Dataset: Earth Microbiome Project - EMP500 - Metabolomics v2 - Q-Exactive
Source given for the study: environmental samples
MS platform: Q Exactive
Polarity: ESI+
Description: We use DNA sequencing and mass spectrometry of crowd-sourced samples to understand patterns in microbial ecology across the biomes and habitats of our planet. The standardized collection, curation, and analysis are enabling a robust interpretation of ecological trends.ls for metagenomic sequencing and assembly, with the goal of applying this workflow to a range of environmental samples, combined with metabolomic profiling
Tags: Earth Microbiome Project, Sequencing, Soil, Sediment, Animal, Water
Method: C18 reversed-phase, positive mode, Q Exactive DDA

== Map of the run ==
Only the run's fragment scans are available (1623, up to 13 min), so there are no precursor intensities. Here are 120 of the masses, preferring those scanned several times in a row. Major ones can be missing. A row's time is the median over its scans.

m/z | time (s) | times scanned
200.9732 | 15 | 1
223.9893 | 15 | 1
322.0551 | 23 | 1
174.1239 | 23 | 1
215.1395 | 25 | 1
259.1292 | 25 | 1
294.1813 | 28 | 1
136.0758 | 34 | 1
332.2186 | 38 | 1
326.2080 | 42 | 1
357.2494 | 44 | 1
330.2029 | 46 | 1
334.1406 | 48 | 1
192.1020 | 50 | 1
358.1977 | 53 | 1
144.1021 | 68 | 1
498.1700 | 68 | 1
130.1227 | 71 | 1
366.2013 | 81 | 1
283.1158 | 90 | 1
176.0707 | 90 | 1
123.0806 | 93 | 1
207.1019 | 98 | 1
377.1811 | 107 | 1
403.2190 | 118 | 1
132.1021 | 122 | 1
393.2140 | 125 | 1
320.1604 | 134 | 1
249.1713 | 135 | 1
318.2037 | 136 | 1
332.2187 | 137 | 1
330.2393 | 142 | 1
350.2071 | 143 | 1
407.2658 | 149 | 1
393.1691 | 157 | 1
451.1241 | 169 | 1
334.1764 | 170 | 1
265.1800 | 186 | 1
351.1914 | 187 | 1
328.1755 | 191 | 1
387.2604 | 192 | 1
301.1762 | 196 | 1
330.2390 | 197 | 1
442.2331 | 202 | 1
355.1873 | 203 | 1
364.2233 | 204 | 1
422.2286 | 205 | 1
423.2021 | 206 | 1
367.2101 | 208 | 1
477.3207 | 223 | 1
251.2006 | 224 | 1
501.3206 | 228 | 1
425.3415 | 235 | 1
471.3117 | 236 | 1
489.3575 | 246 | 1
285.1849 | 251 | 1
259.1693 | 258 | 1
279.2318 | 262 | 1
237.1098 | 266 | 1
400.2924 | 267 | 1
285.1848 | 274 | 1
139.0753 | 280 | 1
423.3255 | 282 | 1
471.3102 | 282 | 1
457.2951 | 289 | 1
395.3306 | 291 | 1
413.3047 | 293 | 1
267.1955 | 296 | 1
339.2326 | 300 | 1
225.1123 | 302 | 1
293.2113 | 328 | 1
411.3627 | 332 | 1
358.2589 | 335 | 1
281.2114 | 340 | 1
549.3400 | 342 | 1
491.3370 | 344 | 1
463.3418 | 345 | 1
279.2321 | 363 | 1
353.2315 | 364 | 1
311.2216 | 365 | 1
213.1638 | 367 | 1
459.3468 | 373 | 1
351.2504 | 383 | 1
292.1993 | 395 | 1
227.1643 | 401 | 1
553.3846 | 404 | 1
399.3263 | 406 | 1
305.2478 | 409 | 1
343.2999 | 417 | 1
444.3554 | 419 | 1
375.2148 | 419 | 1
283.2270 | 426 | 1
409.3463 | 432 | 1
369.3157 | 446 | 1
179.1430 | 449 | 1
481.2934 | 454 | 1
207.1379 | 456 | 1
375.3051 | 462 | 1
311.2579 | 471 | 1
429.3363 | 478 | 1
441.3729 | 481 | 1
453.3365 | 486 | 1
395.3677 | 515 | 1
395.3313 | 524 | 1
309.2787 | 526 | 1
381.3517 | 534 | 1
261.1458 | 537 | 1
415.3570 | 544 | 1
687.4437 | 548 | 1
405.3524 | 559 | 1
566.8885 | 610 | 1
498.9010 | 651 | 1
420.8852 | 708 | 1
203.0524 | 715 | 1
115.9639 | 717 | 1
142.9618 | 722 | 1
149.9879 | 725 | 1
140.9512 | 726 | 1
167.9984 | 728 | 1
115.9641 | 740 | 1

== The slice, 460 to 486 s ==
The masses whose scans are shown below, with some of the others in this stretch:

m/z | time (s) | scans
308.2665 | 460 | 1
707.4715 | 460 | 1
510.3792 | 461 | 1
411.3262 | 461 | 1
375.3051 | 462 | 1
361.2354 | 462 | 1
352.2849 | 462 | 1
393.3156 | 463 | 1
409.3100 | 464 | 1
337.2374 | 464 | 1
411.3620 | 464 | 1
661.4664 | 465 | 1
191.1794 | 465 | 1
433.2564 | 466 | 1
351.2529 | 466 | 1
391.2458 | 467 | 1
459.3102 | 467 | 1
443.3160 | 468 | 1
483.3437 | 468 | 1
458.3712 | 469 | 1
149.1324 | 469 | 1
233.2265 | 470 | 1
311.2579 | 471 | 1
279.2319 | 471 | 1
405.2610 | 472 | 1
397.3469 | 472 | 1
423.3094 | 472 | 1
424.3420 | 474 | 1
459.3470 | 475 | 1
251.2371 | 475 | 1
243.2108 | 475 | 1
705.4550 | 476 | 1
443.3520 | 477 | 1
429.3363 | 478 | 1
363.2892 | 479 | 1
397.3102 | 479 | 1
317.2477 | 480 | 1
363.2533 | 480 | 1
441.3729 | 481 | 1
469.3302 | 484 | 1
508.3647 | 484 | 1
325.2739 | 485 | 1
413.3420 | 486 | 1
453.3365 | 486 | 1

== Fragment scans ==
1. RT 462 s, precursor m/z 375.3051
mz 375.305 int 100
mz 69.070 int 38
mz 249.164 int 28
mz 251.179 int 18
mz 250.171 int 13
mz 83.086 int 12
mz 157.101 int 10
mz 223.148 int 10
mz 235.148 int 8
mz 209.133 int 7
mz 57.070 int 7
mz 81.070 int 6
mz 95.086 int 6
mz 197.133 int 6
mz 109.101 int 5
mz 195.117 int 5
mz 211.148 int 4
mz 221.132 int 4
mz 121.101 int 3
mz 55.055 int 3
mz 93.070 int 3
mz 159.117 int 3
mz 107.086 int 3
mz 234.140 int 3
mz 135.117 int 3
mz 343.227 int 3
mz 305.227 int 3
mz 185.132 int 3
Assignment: Composition C28H39+; not identified further. (p = 1.00).
Assigned peaks: 55.055 C4H7+; 57.070 C4H9+; 69.070 C5H9+; 81.070 C6H9+; 83.086 C6H11+; 93.070 C7H9+; 95.086 C7H11+; 107.086 C8H11+; 109.101 C8H13+; 157.101 C12H13+; 185.132 C14H17+; 195.117 C15H15+; 197.133 C15H17+; 209.133 C16H17+; 211.148 C16H19+; 221.132 C17H17+; 223.148 C17H19+; 235.148 C18H19+; 249.164 C19H21+; 250.171 C19H22+•; 251.179 C19H23+; 305.227 C23H29+ loss of C5H10; 375.305 precursor

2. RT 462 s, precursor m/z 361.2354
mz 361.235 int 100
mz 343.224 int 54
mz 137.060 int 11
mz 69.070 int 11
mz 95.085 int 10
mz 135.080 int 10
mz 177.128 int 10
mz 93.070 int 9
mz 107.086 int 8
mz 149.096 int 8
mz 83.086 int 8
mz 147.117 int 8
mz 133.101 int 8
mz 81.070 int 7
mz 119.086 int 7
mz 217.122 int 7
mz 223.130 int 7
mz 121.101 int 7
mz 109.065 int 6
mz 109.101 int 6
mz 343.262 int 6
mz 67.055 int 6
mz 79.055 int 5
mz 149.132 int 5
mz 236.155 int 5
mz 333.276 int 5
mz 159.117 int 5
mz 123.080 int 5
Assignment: Ion formula probably C20H34NaO4+. (p = 0.67).
Assigned peaks: 67.055 C5H7+; 69.070 C5H9+; 79.055 C6H7+; 81.070 C6H9+; 83.086 C6H11+; 93.070 C7H9+; 95.085 C7H11+; 107.086 C8H11+; 109.065 C7H9O+; 109.101 C8H13+; 119.086 C9H11+; 123.080 C8H11O+; 135.080 C9H11O+; 137.060 C8H9O2+; 149.096 C10H13O+; 149.132 C11H17+; 177.128 C12H17O+; 223.130 C11H20NaO3+; 343.224 C20H32NaO3+ loss of H2O; 361.235 precursor

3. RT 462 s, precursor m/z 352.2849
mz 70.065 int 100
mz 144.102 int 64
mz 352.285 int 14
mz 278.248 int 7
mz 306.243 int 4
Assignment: Ion C21H38NO3+, likely [M+H]+ of C21H37NO3; structure open. (p = 0.79). Likely class: Carboxylic acids and derivatives.
Chance of each structure for C21H37NO3 [M+H]+: CCCCC=CCCCCCCCC(=O)N1CCCC1C(=O)OCC (in silico) (0.15); not listed (0.85)
Assigned peaks: 70.065 C4H8N+; 144.102 C7H14NO2+; 278.248 C18H32NO+ loss of C3H6O2; 352.285 precursor

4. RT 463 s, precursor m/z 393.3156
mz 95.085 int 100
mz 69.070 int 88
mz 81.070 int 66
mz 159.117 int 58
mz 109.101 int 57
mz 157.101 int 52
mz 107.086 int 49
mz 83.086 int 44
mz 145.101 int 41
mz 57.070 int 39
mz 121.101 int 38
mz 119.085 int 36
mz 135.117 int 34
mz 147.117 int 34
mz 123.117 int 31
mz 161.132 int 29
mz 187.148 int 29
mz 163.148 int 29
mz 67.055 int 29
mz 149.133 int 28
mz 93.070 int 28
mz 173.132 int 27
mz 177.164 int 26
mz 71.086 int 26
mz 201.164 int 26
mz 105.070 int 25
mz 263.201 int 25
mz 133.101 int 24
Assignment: Composition C28H41O+; not identified further. This ion alone may not settle the call. (p = 0.94).
Assigned peaks: 57.070 C4H9+; 67.055 C5H7+; 69.070 C5H9+; 71.086 C5H11+; 81.070 C6H9+; 83.086 C6H11+; 93.070 C7H9+; 95.085 C7H11+; 105.070 C8H9+; 107.086 C8H11+; 109.101 C8H13+; 119.085 C9H11+; 123.117 C9H15+; 149.133 C11H17+; 157.101 C12H13+; 161.132 C12H17+; 163.148 C12H19+; 173.132 C13H17+; 177.164 C13H21+; 187.148 C14H19+; 201.164 C15H21+

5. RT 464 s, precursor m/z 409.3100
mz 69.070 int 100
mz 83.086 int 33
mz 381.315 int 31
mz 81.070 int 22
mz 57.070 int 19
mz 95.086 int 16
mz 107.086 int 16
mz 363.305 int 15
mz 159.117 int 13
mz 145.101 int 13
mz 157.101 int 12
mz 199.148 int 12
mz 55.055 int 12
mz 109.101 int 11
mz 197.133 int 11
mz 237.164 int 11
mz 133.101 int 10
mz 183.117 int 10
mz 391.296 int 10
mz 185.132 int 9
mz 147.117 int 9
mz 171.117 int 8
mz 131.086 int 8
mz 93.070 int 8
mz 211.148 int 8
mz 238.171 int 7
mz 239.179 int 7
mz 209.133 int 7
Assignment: Composition C28H41O2+; not identified further. (p = 0.99).
Assigned peaks: 55.055 C4H7+; 57.070 C4H9+; 69.070 C5H9+; 81.070 C6H9+; 83.086 C6H11+; 93.070 C7H9+; 95.086 C7H11+; 107.086 C8H11+; 109.101 C8H13+; 157.101 C12H13+; 171.117 C13H15+; 183.117 C14H15+; 185.132 C14H17+; 197.133 C15H17+; 199.148 C15H19+; 209.133 C16H17+; 211.148 C16H19+; 237.164 C18H21+; 239.179 C18H23+; 363.305 C27H39+ loss of CH2O2; 381.315 C27H41O+ loss of CO

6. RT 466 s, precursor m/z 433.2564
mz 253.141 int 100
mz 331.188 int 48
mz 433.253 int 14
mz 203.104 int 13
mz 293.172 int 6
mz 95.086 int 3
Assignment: Ion C23H38NaO6+, likely [M+Na]+ of C23H38O6; structure open. (p = 0.96).
Chance of each structure for C23H38O6 [M+Na]+: CCC(C)C(=O)OC1CCCC2C=CC(C)C(CCC(O)CC(O)CC(=O)O)C21 (0.14); CC(C)(C)C(=O)OCC1(CO)CC(=CCCCCCCCCCCC=O)C(=O)O1 (0.07); not listed (0.79)
Assigned peaks: 203.104 C11H16NaO2+; 253.141 C12H22NaO4+; 293.172 C15H26NaO4+; 331.188 C18H28NaO4+; 433.253 precursor

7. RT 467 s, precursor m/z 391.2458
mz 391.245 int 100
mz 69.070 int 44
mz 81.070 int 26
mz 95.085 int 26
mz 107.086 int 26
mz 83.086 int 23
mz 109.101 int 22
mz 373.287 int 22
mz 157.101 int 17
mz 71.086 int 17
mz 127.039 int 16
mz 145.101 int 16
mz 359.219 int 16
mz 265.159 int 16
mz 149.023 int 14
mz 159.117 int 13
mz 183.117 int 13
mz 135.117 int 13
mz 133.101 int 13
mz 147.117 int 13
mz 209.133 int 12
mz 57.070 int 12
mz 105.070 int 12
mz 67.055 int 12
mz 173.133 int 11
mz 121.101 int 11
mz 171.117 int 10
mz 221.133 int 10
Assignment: Ion C21H36NaO5+, likely [M+Na]+ of C21H36O5; structure open. (p = 0.88).
Assigned peaks: 57.070 C4H9+; 67.055 C5H7+; 69.070 C5H9+; 71.086 C5H11+; 81.070 C6H9+; 83.086 C6H11+; 95.085 C7H11+; 105.070 C8H9+; 107.086 C8H11+; 109.101 C8H13+; 127.039 C6H7O3+; 149.023 C8H5O3+; 157.101 C12H13+; 171.117 C13H15+; 173.133 C13H17+; 183.117 C14H15+; 209.133 C16H17+; 359.219 C20H32NaO4+ loss of CH4O; 391.245 precursor

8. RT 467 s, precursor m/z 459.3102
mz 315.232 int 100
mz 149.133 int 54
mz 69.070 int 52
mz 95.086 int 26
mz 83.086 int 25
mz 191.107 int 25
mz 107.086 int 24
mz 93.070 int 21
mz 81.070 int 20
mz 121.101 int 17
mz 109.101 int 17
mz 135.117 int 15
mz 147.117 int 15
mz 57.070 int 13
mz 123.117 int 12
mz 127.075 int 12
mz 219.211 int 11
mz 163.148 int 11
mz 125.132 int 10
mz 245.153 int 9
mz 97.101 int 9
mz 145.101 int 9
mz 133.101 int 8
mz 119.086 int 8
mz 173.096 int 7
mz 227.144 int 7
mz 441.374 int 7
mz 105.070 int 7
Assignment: [M+H]+ of C28H42O5; a weak lead is Chaxine B, CC(C)C(C)C=CC(C)C1CCC2C(=CC(=O)OC3(C)CCC(O)CC3=O)C(=O)CCC21C or something close to it. (p = 0.51). Likely class: Prenol lipids.
Chance of each structure for C28H42O5 [M+H]+: Chaxine B, CC(C)C(C)C=CC(C)C1CCC2C(=CC(=O)OC3(C)CCC(O)CC3=O)C(=O)CCC21C (0.41); CC(C)C(C)C=CC(C)C1CCC2C(=CC(=O)OC3CCC(C)(O)C(=O)C3)C(=O)CCC21C (0.16); not listed (0.43)
Assigned peaks: 57.070 C4H9+; 69.070 C5H9+; 81.070 C6H9+; 83.086 C6H11+; 93.070 C7H9+; 95.086 C7H11+; 97.101 C7H13+; 105.070 C8H9+; 107.086 C8H11+; 109.101 C8H13+; 119.086 C9H11+; 123.117 C9H15+; 125.132 C9H17+; 127.075 C7H11O2+; 149.133 C11H17+; 163.148 C12H19+; 173.096 C12H13O+; 191.107 C12H15O2+; 219.211 C16H27+; 227.144 C16H19O+; 245.153 C16H21O2+; 315.232 C21H31O2+

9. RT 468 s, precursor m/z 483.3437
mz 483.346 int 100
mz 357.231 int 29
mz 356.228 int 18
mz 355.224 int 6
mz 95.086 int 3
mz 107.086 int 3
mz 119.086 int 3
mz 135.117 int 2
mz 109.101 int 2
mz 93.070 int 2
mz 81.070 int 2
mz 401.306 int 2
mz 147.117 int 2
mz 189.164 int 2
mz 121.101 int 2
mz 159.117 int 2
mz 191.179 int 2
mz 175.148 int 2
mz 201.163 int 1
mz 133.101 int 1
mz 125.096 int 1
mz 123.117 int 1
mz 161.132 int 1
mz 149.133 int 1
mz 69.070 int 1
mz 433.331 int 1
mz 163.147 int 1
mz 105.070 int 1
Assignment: Ion formula probably C29H48NaO4+. This ion alone may not settle the call.

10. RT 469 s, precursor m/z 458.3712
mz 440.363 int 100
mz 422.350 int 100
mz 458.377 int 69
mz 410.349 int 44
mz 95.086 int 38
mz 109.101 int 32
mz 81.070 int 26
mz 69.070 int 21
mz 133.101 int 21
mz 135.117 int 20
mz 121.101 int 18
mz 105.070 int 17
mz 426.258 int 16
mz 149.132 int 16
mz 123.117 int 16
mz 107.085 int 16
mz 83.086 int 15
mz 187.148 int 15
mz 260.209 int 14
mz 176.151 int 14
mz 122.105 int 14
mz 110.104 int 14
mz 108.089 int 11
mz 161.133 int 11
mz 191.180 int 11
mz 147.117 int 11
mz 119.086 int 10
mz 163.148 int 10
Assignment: Composition C30H49O3+; not identified further. The selected precursor is its M+1 isotope peak.

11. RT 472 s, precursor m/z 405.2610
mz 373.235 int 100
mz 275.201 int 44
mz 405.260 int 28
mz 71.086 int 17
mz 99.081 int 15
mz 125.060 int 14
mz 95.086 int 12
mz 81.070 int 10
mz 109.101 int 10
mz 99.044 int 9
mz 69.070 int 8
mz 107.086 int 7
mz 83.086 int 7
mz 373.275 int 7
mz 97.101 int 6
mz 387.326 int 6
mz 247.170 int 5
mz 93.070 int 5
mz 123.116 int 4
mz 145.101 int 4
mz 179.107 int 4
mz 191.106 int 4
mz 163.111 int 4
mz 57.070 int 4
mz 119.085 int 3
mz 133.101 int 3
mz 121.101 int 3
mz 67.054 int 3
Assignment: Precursor loses CH4O to 373.235. By mass alone: 125.060 C7H9O2+, 109.101 C8H13+, 107.086 C8H11+, 99.081 C6H11O+, 99.044 C5H7O2+, 97.101 C7H13+, 95.086 C7H11+, 83.086 C6H11+, 81.070 C6H9+, 71.086 C5H11+, 69.070 C5H9+.

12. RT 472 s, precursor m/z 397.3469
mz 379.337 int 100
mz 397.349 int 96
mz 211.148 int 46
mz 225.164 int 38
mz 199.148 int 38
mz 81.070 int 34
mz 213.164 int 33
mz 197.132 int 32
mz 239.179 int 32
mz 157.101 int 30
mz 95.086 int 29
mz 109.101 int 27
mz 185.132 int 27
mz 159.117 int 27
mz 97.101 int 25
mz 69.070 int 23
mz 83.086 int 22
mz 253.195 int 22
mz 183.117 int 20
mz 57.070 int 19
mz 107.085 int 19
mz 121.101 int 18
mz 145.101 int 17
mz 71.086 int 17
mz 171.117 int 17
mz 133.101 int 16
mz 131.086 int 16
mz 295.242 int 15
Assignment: Composition C28H45O+; not identified further. (p = 1.00). Likely class: Steroids and steroid derivatives.
Assigned peaks: 57.070 C4H9+; 69.070 C5H9+; 71.086 C5H11+; 81.070 C6H9+; 83.086 C6H11+; 95.086 C7H11+; 97.101 C7H13+; 107.085 C8H11+; 109.101 C8H13+; 157.101 C12H13+; 171.117 C13H15+; 183.117 C14H15+; 185.132 C14H17+; 197.132 C15H17+; 199.148 C15H19+; 211.148 C16H19+; 213.164 C16H21+; 225.164 C17H21+; 239.179 C18H23+; 253.195 C19H25+; 295.242 C22H31+; 379.337 C28H43+ loss of H2O; 397.349 precursor

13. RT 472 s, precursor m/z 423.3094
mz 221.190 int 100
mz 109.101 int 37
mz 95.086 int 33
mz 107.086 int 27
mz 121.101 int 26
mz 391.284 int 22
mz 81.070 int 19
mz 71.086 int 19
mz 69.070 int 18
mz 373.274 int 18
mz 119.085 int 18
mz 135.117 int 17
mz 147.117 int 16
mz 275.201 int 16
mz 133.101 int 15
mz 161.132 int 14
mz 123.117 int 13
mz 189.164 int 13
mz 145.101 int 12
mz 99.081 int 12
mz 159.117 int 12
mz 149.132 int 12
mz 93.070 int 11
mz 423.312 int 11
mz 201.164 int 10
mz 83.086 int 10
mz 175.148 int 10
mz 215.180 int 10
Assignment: Ion formula probably C25H43O5+. This ion alone may not settle the call. (p = 0.87).
Assigned peaks: 69.070 C5H9+; 71.086 C5H11+; 81.070 C6H9+; 83.086 C6H11+; 93.070 C7H9+; 95.086 C7H11+; 99.081 C6H11O+; 107.086 C8H11+; 109.101 C8H13+; 119.085 C9H11+; 123.117 C9H15+; 149.132 C11H17+; 161.132 C12H17+; 175.148 C13H19+; 189.164 C14H21+; 201.164 C15H21+; 215.180 C16H23+; 221.190 C15H25O+; 275.201 C18H27O2+; 373.274 C24H37O3+; 391.284 C24H39O4+ loss of CH4O; 423.312 precursor

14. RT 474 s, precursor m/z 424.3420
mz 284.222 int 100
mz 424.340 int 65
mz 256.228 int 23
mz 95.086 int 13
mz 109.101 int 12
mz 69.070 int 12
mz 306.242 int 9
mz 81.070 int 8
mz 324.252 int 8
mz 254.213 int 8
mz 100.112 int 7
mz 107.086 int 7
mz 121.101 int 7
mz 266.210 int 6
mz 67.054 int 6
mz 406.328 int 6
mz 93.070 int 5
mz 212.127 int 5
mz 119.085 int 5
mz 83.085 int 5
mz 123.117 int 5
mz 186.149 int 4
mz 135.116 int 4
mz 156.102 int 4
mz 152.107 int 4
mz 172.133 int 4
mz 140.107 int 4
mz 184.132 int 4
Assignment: Ion formula probably C25H46NO4+. (p = 0.69).
Assigned peaks: 67.054 C5H7+; 69.070 C5H9+; 81.070 C6H9+; 83.085 C6H11+; 93.070 C7H9+; 95.086 C7H11+; 100.112 C6H14N+; 107.086 C8H11+; 109.101 C8H13+; 119.085 C9H11+; 123.117 C9H15+; 152.107 C9H14NO+; 156.102 C8H14NO2+; 186.149 C10H20NO2+; 212.127 C11H18NO3+; 256.228 C15H30NO2+; 284.222 C16H30NO3+; 306.242 C19H32NO2+; 424.340 precursor

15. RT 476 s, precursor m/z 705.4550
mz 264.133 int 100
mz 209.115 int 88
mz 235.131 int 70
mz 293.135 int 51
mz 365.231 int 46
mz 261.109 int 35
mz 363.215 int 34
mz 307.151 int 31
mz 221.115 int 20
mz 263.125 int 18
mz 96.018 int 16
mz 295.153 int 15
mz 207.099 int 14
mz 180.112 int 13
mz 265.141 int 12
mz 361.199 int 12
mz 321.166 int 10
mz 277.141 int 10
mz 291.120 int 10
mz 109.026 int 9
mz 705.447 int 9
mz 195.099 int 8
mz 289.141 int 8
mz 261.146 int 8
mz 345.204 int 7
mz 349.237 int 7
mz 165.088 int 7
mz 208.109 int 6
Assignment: Formula candidates: C38H66NaO10+ 0.15.

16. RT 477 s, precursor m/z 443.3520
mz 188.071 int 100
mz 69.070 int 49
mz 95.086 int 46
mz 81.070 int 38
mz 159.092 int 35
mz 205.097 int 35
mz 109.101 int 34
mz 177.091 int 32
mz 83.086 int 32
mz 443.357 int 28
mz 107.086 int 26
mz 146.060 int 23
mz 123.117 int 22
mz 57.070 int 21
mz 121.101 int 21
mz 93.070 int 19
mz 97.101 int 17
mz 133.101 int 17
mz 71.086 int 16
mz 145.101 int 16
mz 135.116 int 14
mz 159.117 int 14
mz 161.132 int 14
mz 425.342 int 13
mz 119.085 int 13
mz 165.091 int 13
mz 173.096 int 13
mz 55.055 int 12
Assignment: Composition C29H47O3+; not identified further. This scan alone may not settle the call. (p = 0.98).
Assigned peaks: 55.055 C4H7+; 57.070 C4H9+; 69.070 C5H9+; 71.086 C5H11+; 81.070 C6H9+; 83.086 C6H11+; 93.070 C7H9+; 95.086 C7H11+; 97.101 C7H13+; 107.086 C8H11+; 109.101 C8H13+; 119.085 C9H11+; 123.117 C9H15+; 161.132 C12H17+; 165.091 C10H13O2+; 173.096 C12H13O+; 177.091 C11H13O2+; 425.342 C29H45O2+ loss of H2O; 443.357 precursor

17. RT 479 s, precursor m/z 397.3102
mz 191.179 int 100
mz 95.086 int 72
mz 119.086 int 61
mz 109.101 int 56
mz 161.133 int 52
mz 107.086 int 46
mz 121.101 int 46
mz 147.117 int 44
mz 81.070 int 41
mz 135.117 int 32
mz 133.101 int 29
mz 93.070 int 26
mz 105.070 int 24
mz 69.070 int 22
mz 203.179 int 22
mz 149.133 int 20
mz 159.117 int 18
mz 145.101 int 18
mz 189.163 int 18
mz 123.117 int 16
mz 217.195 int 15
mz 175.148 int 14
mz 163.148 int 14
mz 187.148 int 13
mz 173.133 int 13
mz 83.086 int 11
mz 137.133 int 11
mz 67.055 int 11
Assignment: Level 3: related to the [M+H-H2O]+ ion of Trametenolic acid, CC(C)=CCCC(C(=O)O)C1CCC2(C)C3=C(CCC12C)C1(C)CCC(O)C(C)(C)C1CC3, with -C3H6 (-42.0470 Da). (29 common, 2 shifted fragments) That gives C27H41O2+. Treat the relationship as a lead only.
Assigned peaks: 67.055 C5H7+; 69.070 C5H9+; 81.070 C6H9+; 83.086 C6H11+; 93.070 C7H9+; 95.086 C7H11+; 105.070 C8H9+; 107.086 C8H11+; 109.101 C8H13+; 119.086 C9H11+; 123.117 C9H15+; 137.133 C10H17+; 149.133 C11H17+; 161.133 C12H17+; 173.133 C13H17+; 175.148 C13H19+; 187.148 C14H19+; 189.163 C14H21+; 191.179 C14H23+; 203.179 C15H23+

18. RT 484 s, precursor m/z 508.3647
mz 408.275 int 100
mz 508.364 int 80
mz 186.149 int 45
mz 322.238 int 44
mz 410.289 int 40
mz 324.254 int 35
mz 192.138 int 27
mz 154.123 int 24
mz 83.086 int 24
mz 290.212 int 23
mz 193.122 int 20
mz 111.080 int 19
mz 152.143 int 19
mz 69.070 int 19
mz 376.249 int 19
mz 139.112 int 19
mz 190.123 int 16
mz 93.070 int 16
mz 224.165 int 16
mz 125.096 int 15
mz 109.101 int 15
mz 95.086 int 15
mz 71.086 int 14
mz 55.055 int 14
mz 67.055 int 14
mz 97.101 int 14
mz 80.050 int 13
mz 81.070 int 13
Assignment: Formula candidates: C29H50NO6+ 0.54. Under C29H50NO6+: assigned ions: 410.289 C23H40NO5+, 408.275 C23H38NO5+, 376.249 C22H34NO4+, 324.254 C19H34NO3+, 322.238 C19H32NO3+, 290.212 C18H28NO2+, 224.165 C13H22NO2+, 193.122 C12H17O2+, 192.138 C12H18NO+, 190.123 C12H16NO+, 186.149 C10H20NO2+, 154.123 C9H16NO+, 152.143 C10H18N+, 139.112 C9H15O+, 125.096 C8H13O+, 111.080 C7H11O+, 109.101 C8H13+, 97.101 C7H13+, 95.086 C7H11+, 93.070 C7H9+, 83.086 C6H11+, 81.070 C6H9+, 80.050 C5H6N+, 71.086 C5H11+, 69.070 C5H9+, 67.055 C5H7+, 55.055 C4H7+.

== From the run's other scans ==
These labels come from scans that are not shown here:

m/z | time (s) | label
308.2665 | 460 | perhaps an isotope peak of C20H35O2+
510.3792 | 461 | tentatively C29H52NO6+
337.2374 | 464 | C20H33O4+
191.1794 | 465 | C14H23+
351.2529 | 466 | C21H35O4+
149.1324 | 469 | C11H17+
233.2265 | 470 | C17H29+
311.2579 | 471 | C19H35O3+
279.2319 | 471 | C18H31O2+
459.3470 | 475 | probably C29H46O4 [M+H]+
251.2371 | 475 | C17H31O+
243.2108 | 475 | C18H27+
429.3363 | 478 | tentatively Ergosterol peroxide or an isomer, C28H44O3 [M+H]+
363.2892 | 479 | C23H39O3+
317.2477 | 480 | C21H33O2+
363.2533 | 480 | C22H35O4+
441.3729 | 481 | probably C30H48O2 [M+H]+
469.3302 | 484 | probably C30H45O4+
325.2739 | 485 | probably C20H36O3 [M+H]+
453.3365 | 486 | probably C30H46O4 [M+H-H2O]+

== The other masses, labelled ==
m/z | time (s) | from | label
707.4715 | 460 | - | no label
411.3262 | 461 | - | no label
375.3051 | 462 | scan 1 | C28H39+
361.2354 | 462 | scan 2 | tentatively C20H34NaO4+
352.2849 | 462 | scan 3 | probably C21H37NO3 [M+H]+
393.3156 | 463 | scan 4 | probably C28H41O+
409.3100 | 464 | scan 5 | C28H41O2+
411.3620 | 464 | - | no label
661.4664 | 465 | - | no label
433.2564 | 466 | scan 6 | probably C23H38O6 [M+Na]+
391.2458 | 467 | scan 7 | probably C21H36O5 [M+Na]+
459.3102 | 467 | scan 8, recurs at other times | tentatively Chaxine B or an isomer, C28H42O5 [M+H]+ (perhaps background, or a peak's tail)
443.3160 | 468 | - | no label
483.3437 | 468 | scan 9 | tentatively C29H48NaO4+
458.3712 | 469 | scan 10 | perhaps an isotope peak of C30H49O3+
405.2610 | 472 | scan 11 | no label
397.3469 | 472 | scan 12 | C28H45O+
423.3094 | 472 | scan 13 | tentatively C25H43O5+
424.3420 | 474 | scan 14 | tentatively C25H46NO4+
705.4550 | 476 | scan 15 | no label
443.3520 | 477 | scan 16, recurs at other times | probably C29H47O3+ (perhaps background, or a peak's tail)
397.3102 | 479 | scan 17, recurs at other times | C27H41O2+ (perhaps background, or a peak's tail)
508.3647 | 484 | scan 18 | no label
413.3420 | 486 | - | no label